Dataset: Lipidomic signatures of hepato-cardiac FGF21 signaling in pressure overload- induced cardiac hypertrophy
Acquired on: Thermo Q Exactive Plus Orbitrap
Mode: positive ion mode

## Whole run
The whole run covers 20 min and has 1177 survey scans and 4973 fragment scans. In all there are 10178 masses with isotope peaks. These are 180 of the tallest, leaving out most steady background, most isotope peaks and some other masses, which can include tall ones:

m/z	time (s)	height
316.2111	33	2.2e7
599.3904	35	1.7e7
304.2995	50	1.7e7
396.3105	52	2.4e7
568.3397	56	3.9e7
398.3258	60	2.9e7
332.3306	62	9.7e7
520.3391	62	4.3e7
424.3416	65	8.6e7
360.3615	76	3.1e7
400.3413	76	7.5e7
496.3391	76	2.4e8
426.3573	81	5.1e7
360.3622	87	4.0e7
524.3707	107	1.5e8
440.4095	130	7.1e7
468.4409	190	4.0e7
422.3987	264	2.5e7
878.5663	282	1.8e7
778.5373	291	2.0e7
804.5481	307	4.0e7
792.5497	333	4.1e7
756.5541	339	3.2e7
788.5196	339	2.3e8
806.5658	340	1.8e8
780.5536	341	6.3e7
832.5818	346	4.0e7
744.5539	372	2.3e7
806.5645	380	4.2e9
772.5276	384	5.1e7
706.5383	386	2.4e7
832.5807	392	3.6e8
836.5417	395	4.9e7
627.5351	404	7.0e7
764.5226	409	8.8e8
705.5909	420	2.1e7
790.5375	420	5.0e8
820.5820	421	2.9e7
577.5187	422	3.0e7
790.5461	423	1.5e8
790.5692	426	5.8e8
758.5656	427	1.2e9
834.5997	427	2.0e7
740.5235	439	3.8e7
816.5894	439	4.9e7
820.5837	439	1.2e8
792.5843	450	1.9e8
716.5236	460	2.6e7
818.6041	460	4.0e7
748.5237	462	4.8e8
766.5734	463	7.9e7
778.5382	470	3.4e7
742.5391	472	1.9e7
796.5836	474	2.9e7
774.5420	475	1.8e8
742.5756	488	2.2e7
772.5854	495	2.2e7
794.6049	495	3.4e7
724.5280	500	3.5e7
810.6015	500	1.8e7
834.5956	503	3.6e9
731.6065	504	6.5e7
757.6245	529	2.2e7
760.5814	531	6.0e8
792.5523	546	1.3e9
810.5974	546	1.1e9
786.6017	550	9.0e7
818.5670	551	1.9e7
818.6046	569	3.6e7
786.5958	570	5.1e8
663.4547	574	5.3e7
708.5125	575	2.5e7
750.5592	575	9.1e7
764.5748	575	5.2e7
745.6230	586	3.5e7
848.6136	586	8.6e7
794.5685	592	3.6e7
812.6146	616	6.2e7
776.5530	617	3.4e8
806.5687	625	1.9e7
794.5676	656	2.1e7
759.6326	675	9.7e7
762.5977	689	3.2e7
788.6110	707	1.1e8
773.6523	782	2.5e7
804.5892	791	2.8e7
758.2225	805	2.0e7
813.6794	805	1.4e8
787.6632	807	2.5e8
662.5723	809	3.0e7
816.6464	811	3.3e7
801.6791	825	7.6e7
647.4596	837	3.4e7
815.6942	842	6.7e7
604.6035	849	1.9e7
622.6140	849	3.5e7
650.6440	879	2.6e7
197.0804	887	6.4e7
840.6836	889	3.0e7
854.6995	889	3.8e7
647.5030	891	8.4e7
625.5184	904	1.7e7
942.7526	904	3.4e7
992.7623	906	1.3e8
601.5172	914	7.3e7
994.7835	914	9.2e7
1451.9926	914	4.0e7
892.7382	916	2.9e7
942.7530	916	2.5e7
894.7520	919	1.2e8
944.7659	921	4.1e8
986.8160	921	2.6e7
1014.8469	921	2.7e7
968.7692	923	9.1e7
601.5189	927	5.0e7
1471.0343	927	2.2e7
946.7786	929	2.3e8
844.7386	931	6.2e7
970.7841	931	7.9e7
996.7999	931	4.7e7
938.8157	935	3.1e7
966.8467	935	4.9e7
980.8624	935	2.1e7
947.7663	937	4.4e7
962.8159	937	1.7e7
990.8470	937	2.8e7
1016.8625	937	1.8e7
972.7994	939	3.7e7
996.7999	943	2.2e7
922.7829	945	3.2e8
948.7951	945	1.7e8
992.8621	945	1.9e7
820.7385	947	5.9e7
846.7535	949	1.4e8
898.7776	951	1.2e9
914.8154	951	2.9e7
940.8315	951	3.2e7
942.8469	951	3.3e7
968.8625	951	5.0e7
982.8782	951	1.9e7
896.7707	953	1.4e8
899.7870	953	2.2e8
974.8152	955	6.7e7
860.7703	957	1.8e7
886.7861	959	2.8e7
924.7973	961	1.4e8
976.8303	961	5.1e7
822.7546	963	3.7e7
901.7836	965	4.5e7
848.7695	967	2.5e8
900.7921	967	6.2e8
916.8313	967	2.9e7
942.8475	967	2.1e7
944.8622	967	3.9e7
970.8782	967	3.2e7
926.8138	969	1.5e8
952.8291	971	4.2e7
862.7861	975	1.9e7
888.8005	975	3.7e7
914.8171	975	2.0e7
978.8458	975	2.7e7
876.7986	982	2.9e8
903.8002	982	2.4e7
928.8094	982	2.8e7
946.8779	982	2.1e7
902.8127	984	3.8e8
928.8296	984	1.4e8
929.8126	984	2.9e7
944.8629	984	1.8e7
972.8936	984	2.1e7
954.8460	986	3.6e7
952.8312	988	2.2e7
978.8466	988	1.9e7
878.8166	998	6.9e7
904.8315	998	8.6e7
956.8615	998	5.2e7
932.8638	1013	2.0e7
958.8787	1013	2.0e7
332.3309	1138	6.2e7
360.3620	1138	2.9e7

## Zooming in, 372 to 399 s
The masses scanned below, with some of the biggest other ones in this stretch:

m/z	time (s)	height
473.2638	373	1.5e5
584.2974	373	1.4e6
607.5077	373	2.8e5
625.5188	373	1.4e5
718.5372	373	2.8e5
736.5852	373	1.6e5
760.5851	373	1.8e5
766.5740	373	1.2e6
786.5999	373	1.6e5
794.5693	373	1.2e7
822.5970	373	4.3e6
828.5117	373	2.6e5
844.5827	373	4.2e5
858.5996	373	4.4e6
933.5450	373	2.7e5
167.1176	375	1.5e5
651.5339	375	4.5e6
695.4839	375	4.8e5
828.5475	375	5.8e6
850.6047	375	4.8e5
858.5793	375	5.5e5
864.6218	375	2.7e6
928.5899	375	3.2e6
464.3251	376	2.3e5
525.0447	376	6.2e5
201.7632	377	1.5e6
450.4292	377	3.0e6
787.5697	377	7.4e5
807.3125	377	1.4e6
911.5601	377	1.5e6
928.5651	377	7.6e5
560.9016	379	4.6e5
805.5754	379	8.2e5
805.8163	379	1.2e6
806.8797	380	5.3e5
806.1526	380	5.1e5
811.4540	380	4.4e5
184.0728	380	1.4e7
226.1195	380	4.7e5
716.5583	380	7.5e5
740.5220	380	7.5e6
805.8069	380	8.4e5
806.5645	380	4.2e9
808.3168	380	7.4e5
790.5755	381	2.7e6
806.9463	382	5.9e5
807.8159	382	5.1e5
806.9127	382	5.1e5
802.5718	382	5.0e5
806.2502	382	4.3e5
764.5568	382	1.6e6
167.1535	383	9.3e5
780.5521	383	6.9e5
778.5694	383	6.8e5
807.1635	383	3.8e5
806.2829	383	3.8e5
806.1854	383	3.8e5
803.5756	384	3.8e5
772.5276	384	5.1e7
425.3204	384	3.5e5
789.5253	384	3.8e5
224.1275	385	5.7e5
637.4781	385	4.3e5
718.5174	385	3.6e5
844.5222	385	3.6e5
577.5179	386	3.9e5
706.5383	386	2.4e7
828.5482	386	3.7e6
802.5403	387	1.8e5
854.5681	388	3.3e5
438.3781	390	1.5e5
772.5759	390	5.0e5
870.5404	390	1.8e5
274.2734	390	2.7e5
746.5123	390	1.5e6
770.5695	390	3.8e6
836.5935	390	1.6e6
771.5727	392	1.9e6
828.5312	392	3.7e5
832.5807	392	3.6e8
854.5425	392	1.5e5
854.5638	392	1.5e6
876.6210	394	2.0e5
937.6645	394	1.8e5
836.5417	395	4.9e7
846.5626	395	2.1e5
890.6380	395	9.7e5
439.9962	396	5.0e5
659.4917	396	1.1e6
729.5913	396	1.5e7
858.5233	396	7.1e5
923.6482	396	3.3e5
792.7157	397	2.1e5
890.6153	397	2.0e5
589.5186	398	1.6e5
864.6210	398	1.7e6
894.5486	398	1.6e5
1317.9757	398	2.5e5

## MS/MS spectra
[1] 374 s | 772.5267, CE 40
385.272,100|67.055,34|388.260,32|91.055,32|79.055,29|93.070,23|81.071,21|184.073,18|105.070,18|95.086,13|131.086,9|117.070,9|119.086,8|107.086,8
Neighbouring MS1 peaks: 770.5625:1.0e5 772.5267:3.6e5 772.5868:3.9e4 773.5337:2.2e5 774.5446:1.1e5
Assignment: C45H74NO7P, [M+H]+: PE O-40:9 or an isomer (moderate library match). Sum composition; the individual chains are not resolved. Class: ether phosphatidylethanolamine.
Peak assignments:
  79.055: C6H7+
  81.071: C6H9+
  91.055: C7H7+
  93.070: C7H9+
  95.086: C7H11+
  105.070: C8H9+
  107.086: C8H11+
  117.070: C9H9+
  119.086: C9H11+
  131.086: C10H11+
  385.272: C18H42O6P+
  388.260: C20H39NO4P+

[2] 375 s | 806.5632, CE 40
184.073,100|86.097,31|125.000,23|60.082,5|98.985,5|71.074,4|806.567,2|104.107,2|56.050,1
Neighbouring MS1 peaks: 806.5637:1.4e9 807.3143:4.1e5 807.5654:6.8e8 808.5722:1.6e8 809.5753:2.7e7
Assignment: [M+H]+ of PC 38:6, C46H80NO8P. (p = 0.99).
Peak assignments:
  60.082: C3H10N+
  86.097: C5H12N+
  98.985: H4O4P+
  125.000: C2H6O4P+
  184.073: C5H15NO4P+
  806.567: precursor

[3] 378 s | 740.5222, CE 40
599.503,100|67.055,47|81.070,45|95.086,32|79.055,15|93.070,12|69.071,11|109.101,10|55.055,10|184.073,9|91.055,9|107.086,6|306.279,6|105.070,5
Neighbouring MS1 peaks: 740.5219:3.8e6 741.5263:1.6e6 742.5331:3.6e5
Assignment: Ion formula C41H75NO8P+; adduct and structure open. (p = 1.00). Likely class: Glycerophospholipids.
Peak assignments:
  55.055: C4H7+
  67.055: C5H7+
  69.071: C5H9+
  79.055: C6H7+
  81.070: C6H9+
  91.055: C7H7+
  93.070: C7H9+
  95.086: C7H11+
  105.070: C8H9+
  107.086: C8H11+
  109.101: C8H13+
  184.073: C5H15NO4P+
  306.279: C20H36NO+
  599.503: C39H67O4+

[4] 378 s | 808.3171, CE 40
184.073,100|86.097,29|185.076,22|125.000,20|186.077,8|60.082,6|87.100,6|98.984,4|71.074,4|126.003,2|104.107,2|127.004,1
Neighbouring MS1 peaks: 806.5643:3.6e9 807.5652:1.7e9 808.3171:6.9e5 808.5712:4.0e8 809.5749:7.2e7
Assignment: Small ions: 86.097 C5H12N+, 60.082 C3H10N+. The spectrum may be mixed.

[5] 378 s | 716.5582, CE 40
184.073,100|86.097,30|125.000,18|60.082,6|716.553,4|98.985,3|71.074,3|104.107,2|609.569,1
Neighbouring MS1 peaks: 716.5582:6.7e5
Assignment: Lipid: PC O-32:2 (C40H78NO7P, [M+H]+).
Peak assignments:
  60.082: C3H10N+
  86.097: C5H12N+
  125.000: C2H6O4P+
  184.073: C5H15NO4P+

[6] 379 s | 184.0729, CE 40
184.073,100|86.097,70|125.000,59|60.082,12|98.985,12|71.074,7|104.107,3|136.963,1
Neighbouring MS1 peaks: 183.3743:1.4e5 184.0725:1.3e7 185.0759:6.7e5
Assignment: Ion formula C5H15NO4P+; adduct and structure open. (p = 1.00).
Peak assignments:
  60.082: C3H10N+
  86.097: C5H12N+
  98.985: H4O4P+
  104.107: C5H14NO+
  125.000: C2H6O4P+
  184.073: precursor

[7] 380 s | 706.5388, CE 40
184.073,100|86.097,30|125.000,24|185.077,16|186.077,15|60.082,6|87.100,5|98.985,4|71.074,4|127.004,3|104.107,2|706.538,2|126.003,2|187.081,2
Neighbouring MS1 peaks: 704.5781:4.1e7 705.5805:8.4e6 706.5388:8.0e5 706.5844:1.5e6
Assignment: Likely formula C38H76NO8P ([M+H]+, ion C38H77NO8P+). (p = 0.96). Likely class: Glycerophospholipids.
Peak assignments:
  60.082: C3H10N+
  86.097: C5H12N+
  125.000: C2H6O4P+
  184.073: C5H15NO4P+
  706.538: precursor

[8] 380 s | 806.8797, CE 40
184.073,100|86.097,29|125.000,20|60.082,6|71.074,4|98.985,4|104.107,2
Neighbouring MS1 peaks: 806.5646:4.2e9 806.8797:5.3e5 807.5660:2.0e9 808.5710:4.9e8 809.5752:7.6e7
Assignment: Small ions: 86.097 C5H12N+, 60.082 C3H10N+. The spectrum may be mixed.

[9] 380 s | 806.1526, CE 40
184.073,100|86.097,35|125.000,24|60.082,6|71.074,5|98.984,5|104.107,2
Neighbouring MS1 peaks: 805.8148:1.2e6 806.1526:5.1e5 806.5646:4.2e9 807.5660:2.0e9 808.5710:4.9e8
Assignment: Small ions: 86.097 C5H12N+, 60.082 C3H10N+. The spectrum may be mixed.

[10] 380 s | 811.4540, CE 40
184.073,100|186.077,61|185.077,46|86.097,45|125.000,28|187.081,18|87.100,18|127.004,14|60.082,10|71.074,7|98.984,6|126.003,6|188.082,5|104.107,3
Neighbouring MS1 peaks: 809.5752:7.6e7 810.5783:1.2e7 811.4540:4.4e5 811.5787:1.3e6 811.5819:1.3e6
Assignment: Small ions: 86.097 C5H12N+, 60.082 C3H10N+. The spectrum may be mixed.

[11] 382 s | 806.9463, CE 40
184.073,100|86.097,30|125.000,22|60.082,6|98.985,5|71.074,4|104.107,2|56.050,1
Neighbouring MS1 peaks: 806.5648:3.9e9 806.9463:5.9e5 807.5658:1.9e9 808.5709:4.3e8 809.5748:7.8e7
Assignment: Small ions: 86.097 C5H12N+, 60.082 C3H10N+. The spectrum may be mixed.

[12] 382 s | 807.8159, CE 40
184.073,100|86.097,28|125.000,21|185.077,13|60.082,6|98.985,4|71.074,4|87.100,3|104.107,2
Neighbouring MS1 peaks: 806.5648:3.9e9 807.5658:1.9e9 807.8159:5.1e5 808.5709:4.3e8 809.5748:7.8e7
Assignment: Small ions: 86.097 C5H12N+, 60.082 C3H10N+. The spectrum may be mixed.

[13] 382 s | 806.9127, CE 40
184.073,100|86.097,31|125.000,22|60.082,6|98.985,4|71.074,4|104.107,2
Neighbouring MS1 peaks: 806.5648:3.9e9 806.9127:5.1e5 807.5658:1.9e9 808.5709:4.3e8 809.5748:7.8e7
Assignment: Small ions: 86.097 C5H12N+, 60.082 C3H10N+. The spectrum may be mixed.

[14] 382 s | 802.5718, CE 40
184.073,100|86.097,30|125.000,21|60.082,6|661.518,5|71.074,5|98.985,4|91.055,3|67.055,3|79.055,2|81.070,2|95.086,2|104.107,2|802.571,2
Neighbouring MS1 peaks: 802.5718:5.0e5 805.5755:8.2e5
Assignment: The ion is best explained as C47H81NO7P+.
Peak assignments:
  60.082: C3H10N+
  86.097: C5H12N+
  125.000: C2H6O4P+
  184.073: C5H15NO4P+
  802.571: precursor

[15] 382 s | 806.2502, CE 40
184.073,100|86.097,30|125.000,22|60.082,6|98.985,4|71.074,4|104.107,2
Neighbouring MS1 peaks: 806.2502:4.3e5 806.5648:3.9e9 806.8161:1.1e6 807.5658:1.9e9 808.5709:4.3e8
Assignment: Small ions: 86.097 C5H12N+, 60.082 C3H10N+. The spectrum may be mixed.

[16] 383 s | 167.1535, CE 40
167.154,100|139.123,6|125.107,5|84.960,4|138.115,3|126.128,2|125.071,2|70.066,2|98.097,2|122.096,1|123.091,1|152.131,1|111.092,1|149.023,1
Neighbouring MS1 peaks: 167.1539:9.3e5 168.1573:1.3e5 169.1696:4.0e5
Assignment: Ion formula C10H19N2+; adduct and structure open. (p = 0.99).
Peak assignments:
  70.066: C4H8N+
  98.097: C6H12N+
  111.092: C6H11N2+
  122.096: C8H12N+
  123.091: C7H11N2+
  125.107: C7H13N2+
  126.128: C8H16N+
  139.123: C8H15N2+
  167.154: precursor

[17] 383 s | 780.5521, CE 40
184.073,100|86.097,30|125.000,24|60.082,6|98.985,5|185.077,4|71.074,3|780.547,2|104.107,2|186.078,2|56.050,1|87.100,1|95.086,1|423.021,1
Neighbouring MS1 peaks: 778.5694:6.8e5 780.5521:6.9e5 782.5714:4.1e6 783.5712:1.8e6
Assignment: phosphatidylcholine; PC 36:5; C44H78NO8P; [M+H]+.
Peak assignments:
  60.082: C3H10N+
  86.097: C5H12N+
  98.985: H4O4P+
  125.000: C2H6O4P+
  184.073: C5H15NO4P+
  780.547: precursor

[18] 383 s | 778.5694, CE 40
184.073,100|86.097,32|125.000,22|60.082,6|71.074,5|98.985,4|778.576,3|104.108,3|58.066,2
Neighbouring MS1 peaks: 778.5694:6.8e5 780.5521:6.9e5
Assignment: Best ion formula, uncertain: C45H81NO7P+. (p = 0.81).
Peak assignments:
  60.082: C3H10N+
  86.097: C5H12N+
  125.000: C2H6O4P+
  184.073: C5H15NO4P+
  778.576: precursor

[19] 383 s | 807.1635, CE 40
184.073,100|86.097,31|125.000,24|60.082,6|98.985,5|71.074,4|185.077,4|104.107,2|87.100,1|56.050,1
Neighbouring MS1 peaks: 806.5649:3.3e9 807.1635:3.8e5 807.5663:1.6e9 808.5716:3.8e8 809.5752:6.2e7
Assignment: Small ions: 86.097 C5H12N+, 60.082 C3H10N+. The spectrum may be mixed.

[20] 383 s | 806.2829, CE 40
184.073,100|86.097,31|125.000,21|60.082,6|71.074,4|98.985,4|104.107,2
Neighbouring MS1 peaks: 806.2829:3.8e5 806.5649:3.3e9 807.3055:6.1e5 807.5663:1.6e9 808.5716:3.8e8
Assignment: Small ions: 86.097 C5H12N+, 60.082 C3H10N+. The spectrum may be mixed.

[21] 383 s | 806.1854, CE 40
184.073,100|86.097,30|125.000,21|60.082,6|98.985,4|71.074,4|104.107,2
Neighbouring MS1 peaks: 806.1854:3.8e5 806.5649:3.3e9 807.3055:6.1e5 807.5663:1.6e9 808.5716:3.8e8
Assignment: Small ions: 86.097 C5H12N+, 60.082 C3H10N+. The spectrum may be mixed.

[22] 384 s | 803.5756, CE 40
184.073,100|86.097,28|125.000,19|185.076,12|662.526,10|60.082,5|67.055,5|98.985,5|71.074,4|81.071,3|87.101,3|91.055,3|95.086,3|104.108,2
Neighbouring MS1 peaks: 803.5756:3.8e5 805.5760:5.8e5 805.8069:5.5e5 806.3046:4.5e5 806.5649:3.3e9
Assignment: Small ions: 86.097 C5H12N+, 60.082 C3H10N+.

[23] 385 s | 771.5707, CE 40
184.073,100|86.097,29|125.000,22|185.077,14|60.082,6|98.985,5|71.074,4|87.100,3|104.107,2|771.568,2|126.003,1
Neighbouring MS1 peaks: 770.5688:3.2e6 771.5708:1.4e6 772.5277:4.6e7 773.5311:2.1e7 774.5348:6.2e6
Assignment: Small ions: 86.097 C5H12N+, 60.082 C3H10N+.

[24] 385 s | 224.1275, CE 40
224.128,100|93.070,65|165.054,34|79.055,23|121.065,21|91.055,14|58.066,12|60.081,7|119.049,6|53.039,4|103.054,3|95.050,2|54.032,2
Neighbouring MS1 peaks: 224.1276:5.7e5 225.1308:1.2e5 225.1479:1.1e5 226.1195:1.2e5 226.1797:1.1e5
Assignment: Ion formula C12H18NO3+; adduct and structure open. (p = 1.00).
Peak assignments:
  53.039: C4H5+
  58.066: C3H8N+
  60.081: C3H10N+
  79.055: C6H7+
  91.055: C7H7+
  93.070: C7H9+
  103.054: C8H7+
  119.049: C8H7O+
  121.065: C8H9O+
  165.054: C9H9O3+
  224.128: precursor
Structure candidates for C12H18NO3 [M]+, most likely first:
  tyrosine betaine, C[N+](C)(C)C(Cc1ccc(O)cc1)C(=O)O 0.10
  C[N+](C)(C)CC(OC(=O)O)c1ccccc1 (in silico) 0.05
  not listed 0.85

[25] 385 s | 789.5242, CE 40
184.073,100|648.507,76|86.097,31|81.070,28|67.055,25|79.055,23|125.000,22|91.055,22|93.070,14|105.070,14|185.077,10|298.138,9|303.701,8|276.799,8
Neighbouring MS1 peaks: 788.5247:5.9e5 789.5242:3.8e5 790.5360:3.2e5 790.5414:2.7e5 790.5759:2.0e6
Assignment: Ion formula C45H75NO8P+; adduct and structure open. (p = 0.92) Likely class: Glycerophospholipids. What was isolated is the M+1 isotope of that ion.

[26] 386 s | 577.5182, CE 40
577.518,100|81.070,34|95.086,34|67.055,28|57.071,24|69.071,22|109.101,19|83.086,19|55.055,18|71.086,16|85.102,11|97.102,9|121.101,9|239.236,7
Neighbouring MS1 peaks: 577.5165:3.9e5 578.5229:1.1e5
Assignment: Ion formula C37H69O4+; adduct and structure open. (p = 1.00). Likely class: Glycerolipids.
Peak assignments:
  55.055: C4H7+
  57.071: C4H9+
  67.055: C5H7+
  69.071: C5H9+
  71.086: C5H11+
  81.070: C6H9+
  83.086: C6H11+
  85.102: C6H13+
  95.086: C7H11+
  97.102: C7H13+
  109.101: C8H13+
  121.101: C9H13+
  239.236: C16H31O+
  577.518: precursor

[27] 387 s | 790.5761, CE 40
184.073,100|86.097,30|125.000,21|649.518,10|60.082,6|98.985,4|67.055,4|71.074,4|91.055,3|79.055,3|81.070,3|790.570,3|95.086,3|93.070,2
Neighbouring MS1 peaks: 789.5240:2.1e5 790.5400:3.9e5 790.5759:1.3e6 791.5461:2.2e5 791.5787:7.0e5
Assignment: Level 3: PC O-38:7 | C46H80NO7P | [M+H]+.
Peak assignments:
  60.082: C3H10N+
  67.055: C5H7+
  86.097: C5H12N+
  98.985: H4O4P+
  125.000: C2H6O4P+
  184.073: C5H15NO4P+
  790.570: precursor

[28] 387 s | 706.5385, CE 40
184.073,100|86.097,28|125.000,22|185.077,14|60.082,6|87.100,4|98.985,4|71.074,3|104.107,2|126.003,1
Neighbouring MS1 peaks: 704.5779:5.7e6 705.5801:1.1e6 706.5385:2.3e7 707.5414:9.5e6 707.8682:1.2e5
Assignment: Lipid: PC 30:0 (C38H76NO8P, [M+H]+). Sum composition; the individual chains are not resolved.
Peak assignments:
  60.082: C3H10N+
  86.097: C5H12N+
  125.000: C2H6O4P+
  184.073: C5H15NO4P+

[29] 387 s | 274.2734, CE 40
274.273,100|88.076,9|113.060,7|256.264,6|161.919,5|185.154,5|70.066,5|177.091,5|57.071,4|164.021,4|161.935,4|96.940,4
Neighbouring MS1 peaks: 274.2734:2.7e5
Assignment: Likely formula C16H35NO2 ([M+H]+, ion C16H36NO2+).

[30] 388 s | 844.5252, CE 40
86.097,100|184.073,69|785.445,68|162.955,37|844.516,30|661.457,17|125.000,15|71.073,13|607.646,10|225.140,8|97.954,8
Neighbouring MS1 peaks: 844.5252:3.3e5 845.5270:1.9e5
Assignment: [M+K]+ of PC 38:6, C46H80NO8P. Another ion of the same compound would help confirm this. (p = 0.90).
Peak assignments:
  86.097: C5H12N+
  162.955: C2H5KO4P+

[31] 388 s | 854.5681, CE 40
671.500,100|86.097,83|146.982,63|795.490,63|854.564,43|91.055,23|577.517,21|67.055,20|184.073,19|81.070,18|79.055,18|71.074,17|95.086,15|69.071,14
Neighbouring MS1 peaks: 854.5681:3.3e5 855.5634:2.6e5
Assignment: Likely formula C48H82NO8P ([M+Na]+, ion C48H82NNaO8P+). (p = 0.91). Likely class: Glycerophospholipids.
Peak assignments:
  67.055: C5H7+
  69.071: C5H9+
  79.055: C6H7+
  81.070: C6H9+
  86.097: C5H12N+
  91.055: C7H7+
  95.086: C7H11+
  146.982: C2H5NaO4P+
  577.517: C35H70NaO4+
  854.564: precursor

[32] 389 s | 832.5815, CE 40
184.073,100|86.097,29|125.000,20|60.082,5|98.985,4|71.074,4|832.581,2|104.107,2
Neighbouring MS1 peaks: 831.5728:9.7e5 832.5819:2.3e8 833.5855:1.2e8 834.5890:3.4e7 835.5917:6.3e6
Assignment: phosphatidylcholine; PC 40:7; C48H82NO8P; [M+H]+.
Peak assignments:
  60.082: C3H10N+
  86.097: C5H12N+
  98.985: H4O4P+
  125.000: C2H6O4P+
  184.073: C5H15NO4P+
  832.581: precursor

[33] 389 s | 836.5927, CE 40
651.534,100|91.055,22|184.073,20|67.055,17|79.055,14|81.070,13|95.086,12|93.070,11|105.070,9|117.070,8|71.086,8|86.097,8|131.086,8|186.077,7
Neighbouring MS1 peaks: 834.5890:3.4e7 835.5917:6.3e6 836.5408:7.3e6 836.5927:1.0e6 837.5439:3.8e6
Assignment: Best ion formula, uncertain: C40H86NO16+. This spectrum alone may not be enough to confirm it. (p = 0.53) The spectrum may be mixed.
Peak assignments:
  67.055: C5H7+
  71.086: C5H11+
  79.055: C6H7+
  81.070: C6H9+
  91.055: C7H7+
  93.070: C7H9+
  95.086: C7H11+
  105.070: C8H9+
  117.070: C9H9+
  131.086: C10H11+
  186.077: C8H12NO4+

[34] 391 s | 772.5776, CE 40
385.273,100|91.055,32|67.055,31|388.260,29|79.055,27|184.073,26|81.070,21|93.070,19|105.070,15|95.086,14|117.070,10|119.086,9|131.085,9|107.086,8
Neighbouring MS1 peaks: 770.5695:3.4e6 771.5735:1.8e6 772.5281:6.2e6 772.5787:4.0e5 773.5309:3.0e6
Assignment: Small ions: 131.085 C10H11+, 119.086 C9H11+, 117.070 C9H9+, 107.086 C8H11+, 105.070 C8H9+, 95.086 C7H11+, 93.070 C7H9+, 91.055 C7H7+, 81.070 C6H9+, 79.055 C6H7+, 67.055 C5H7+. Often a marker: 91.055 (benzyl or tropylium); isomers are possible. The spectrum may be mixed.

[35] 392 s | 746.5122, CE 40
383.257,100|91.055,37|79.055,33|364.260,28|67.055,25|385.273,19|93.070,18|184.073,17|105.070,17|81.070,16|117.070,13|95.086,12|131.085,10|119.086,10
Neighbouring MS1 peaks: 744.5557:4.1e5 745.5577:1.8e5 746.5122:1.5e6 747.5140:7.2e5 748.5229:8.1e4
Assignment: Best ion formula, uncertain: C43H73NO7P+. (p = 0.71).
Peak assignments:
  67.055: C5H7+
  79.055: C6H7+
  81.070: C6H9+
  91.055: C7H7+
  93.070: C7H9+
  95.086: C7H11+
  105.070: C8H9+
  117.070: C9H9+
  119.086: C9H11+
  131.085: C10H11+
  184.073: C5H15NO4P+
  364.260: C22H36O4+•

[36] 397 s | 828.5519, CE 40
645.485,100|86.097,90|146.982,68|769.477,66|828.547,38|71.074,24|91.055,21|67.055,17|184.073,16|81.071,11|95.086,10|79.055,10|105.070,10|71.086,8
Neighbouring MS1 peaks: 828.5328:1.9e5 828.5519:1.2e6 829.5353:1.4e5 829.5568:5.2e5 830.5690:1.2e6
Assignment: Appears at about the same time as scan 30, and the two masses fit one molecule, C46H80NO8P, as [M+K]+ there and [M+Na]+ here. So this ion is probably C46H80NNaO8P+.
Peak assignments:
  67.055: C5H7+
  71.086: C5H11+
  79.055: C6H7+
  81.071: C6H9+
  86.097: C5H12N+
  91.055: C7H7+
  95.086: C7H11+
  105.070: C8H9+
  146.982: C2H5NaO4P+
  769.477: C43H71NaO8P+
  828.547: precursor

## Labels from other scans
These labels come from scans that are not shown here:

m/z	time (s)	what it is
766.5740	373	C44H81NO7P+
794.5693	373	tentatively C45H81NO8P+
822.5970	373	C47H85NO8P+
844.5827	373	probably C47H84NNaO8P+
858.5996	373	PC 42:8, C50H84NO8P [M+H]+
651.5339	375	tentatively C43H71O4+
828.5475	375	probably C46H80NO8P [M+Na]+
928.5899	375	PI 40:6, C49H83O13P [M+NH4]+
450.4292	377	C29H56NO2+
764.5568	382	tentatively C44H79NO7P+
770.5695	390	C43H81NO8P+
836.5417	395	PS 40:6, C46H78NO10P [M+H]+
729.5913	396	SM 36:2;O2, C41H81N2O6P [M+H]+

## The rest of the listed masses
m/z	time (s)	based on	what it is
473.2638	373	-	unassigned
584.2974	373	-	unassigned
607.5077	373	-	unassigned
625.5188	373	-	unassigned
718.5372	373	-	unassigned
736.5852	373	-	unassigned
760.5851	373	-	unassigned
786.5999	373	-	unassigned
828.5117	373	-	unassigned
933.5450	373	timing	probably [M+Na]+ of the molecule that gives 928.5899 (PI 40:6)
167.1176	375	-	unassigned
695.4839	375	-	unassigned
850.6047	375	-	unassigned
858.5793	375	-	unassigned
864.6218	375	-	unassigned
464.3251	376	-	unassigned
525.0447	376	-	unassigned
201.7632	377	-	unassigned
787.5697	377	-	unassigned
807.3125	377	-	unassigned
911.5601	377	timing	probably [M+H]+ of the molecule that gives 928.5899 (PI 40:6)
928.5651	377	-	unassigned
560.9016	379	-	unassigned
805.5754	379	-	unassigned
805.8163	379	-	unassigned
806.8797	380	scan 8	unassigned
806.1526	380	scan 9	unassigned
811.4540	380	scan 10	unassigned
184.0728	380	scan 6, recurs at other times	C5H15NO4P+ (perhaps background, or a peak's tail)
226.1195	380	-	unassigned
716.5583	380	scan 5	PC O-32:2, C40H78NO7P [M+H]+
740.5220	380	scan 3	C41H75NO8P+
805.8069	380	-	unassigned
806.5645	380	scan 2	PC 38:6, C46H80NO8P [M+H]+
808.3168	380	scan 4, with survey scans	probably an isotope peak of 807.3125
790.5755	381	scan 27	PC O-38:7, C46H80NO7P [M+H]+
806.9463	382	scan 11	unassigned
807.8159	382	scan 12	unassigned
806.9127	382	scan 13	unassigned
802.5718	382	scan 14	C47H81NO7P+
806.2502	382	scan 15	unassigned
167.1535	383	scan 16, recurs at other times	C10H19N2+ (perhaps background, or a peak's tail)
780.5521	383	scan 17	PC 36:5, C44H78NO8P [M+H]+
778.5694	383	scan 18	tentatively C45H81NO7P+
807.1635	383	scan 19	unassigned
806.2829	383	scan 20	unassigned
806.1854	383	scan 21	unassigned
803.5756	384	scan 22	unassigned
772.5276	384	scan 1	tentatively PE O-40:9 or an isomer, C45H74NO7P [M+H]+
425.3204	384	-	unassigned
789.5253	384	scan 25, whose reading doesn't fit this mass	unassigned
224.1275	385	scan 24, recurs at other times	C12H18NO3+ (perhaps background, or a peak's tail)
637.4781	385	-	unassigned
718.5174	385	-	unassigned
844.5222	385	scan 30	likely PC 38:6, C46H80NO8P [M+K]+
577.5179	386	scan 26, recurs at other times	C37H69O4+ (perhaps background, or a peak's tail)
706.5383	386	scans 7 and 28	PC 30:0, C38H76NO8P [M+H]+
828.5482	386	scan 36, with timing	probably [M+Na]+ of the molecule that gives 844.5222 (likely PC 38:6)
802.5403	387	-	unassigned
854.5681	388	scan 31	probably C48H82NO8P [M+Na]+
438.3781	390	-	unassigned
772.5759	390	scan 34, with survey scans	probably an isotope peak of 770.5695
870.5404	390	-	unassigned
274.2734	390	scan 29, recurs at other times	probably C16H35NO2 [M+H]+ (perhaps background, or a peak's tail)
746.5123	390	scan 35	tentatively C43H73NO7P+
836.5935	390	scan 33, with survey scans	probably an isotope peak of 832.5807, and not the ion that its scan alone suggests
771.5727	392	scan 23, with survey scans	probably an isotope peak of 770.5695
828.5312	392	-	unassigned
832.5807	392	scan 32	PC 40:7, C48H82NO8P [M+H]+
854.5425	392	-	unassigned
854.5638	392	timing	probably [M+Na]+ of the molecule that gives 832.5807 (PC 40:7)
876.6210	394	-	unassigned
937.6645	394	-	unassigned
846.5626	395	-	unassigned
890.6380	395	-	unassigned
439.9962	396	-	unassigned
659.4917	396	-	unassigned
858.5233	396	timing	probably [M+Na]+ of the molecule that gives 836.5417 (PS 40:6)
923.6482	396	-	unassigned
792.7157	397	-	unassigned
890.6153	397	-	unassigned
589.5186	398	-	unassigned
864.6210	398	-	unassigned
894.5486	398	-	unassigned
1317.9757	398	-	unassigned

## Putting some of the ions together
- At 375 s, 3 masses probably come from one molecule, PI 40:6 (C49H83O13P): 928.5899 [M+NH4]+, 911.5601 [M+H]+ and 933.5450 [M+Na]+.
- At 385 s, 2 masses probably come from one molecule, likely PC 38:6 (C46H80NO8P): 844.5222 [M+K]+ and 828.5482 [M+Na]+.
- At 392 s, 2 masses probably come from one molecule, PC 40:7 (C48H82NO8P): 832.5807 [M+H]+ and 854.5638 [M+Na]+.
- At 395 s, 2 masses probably come from one molecule, PS 40:6 (C46H78NO10P): 836.5417 [M+H]+ and 858.5233 [M+Na]+.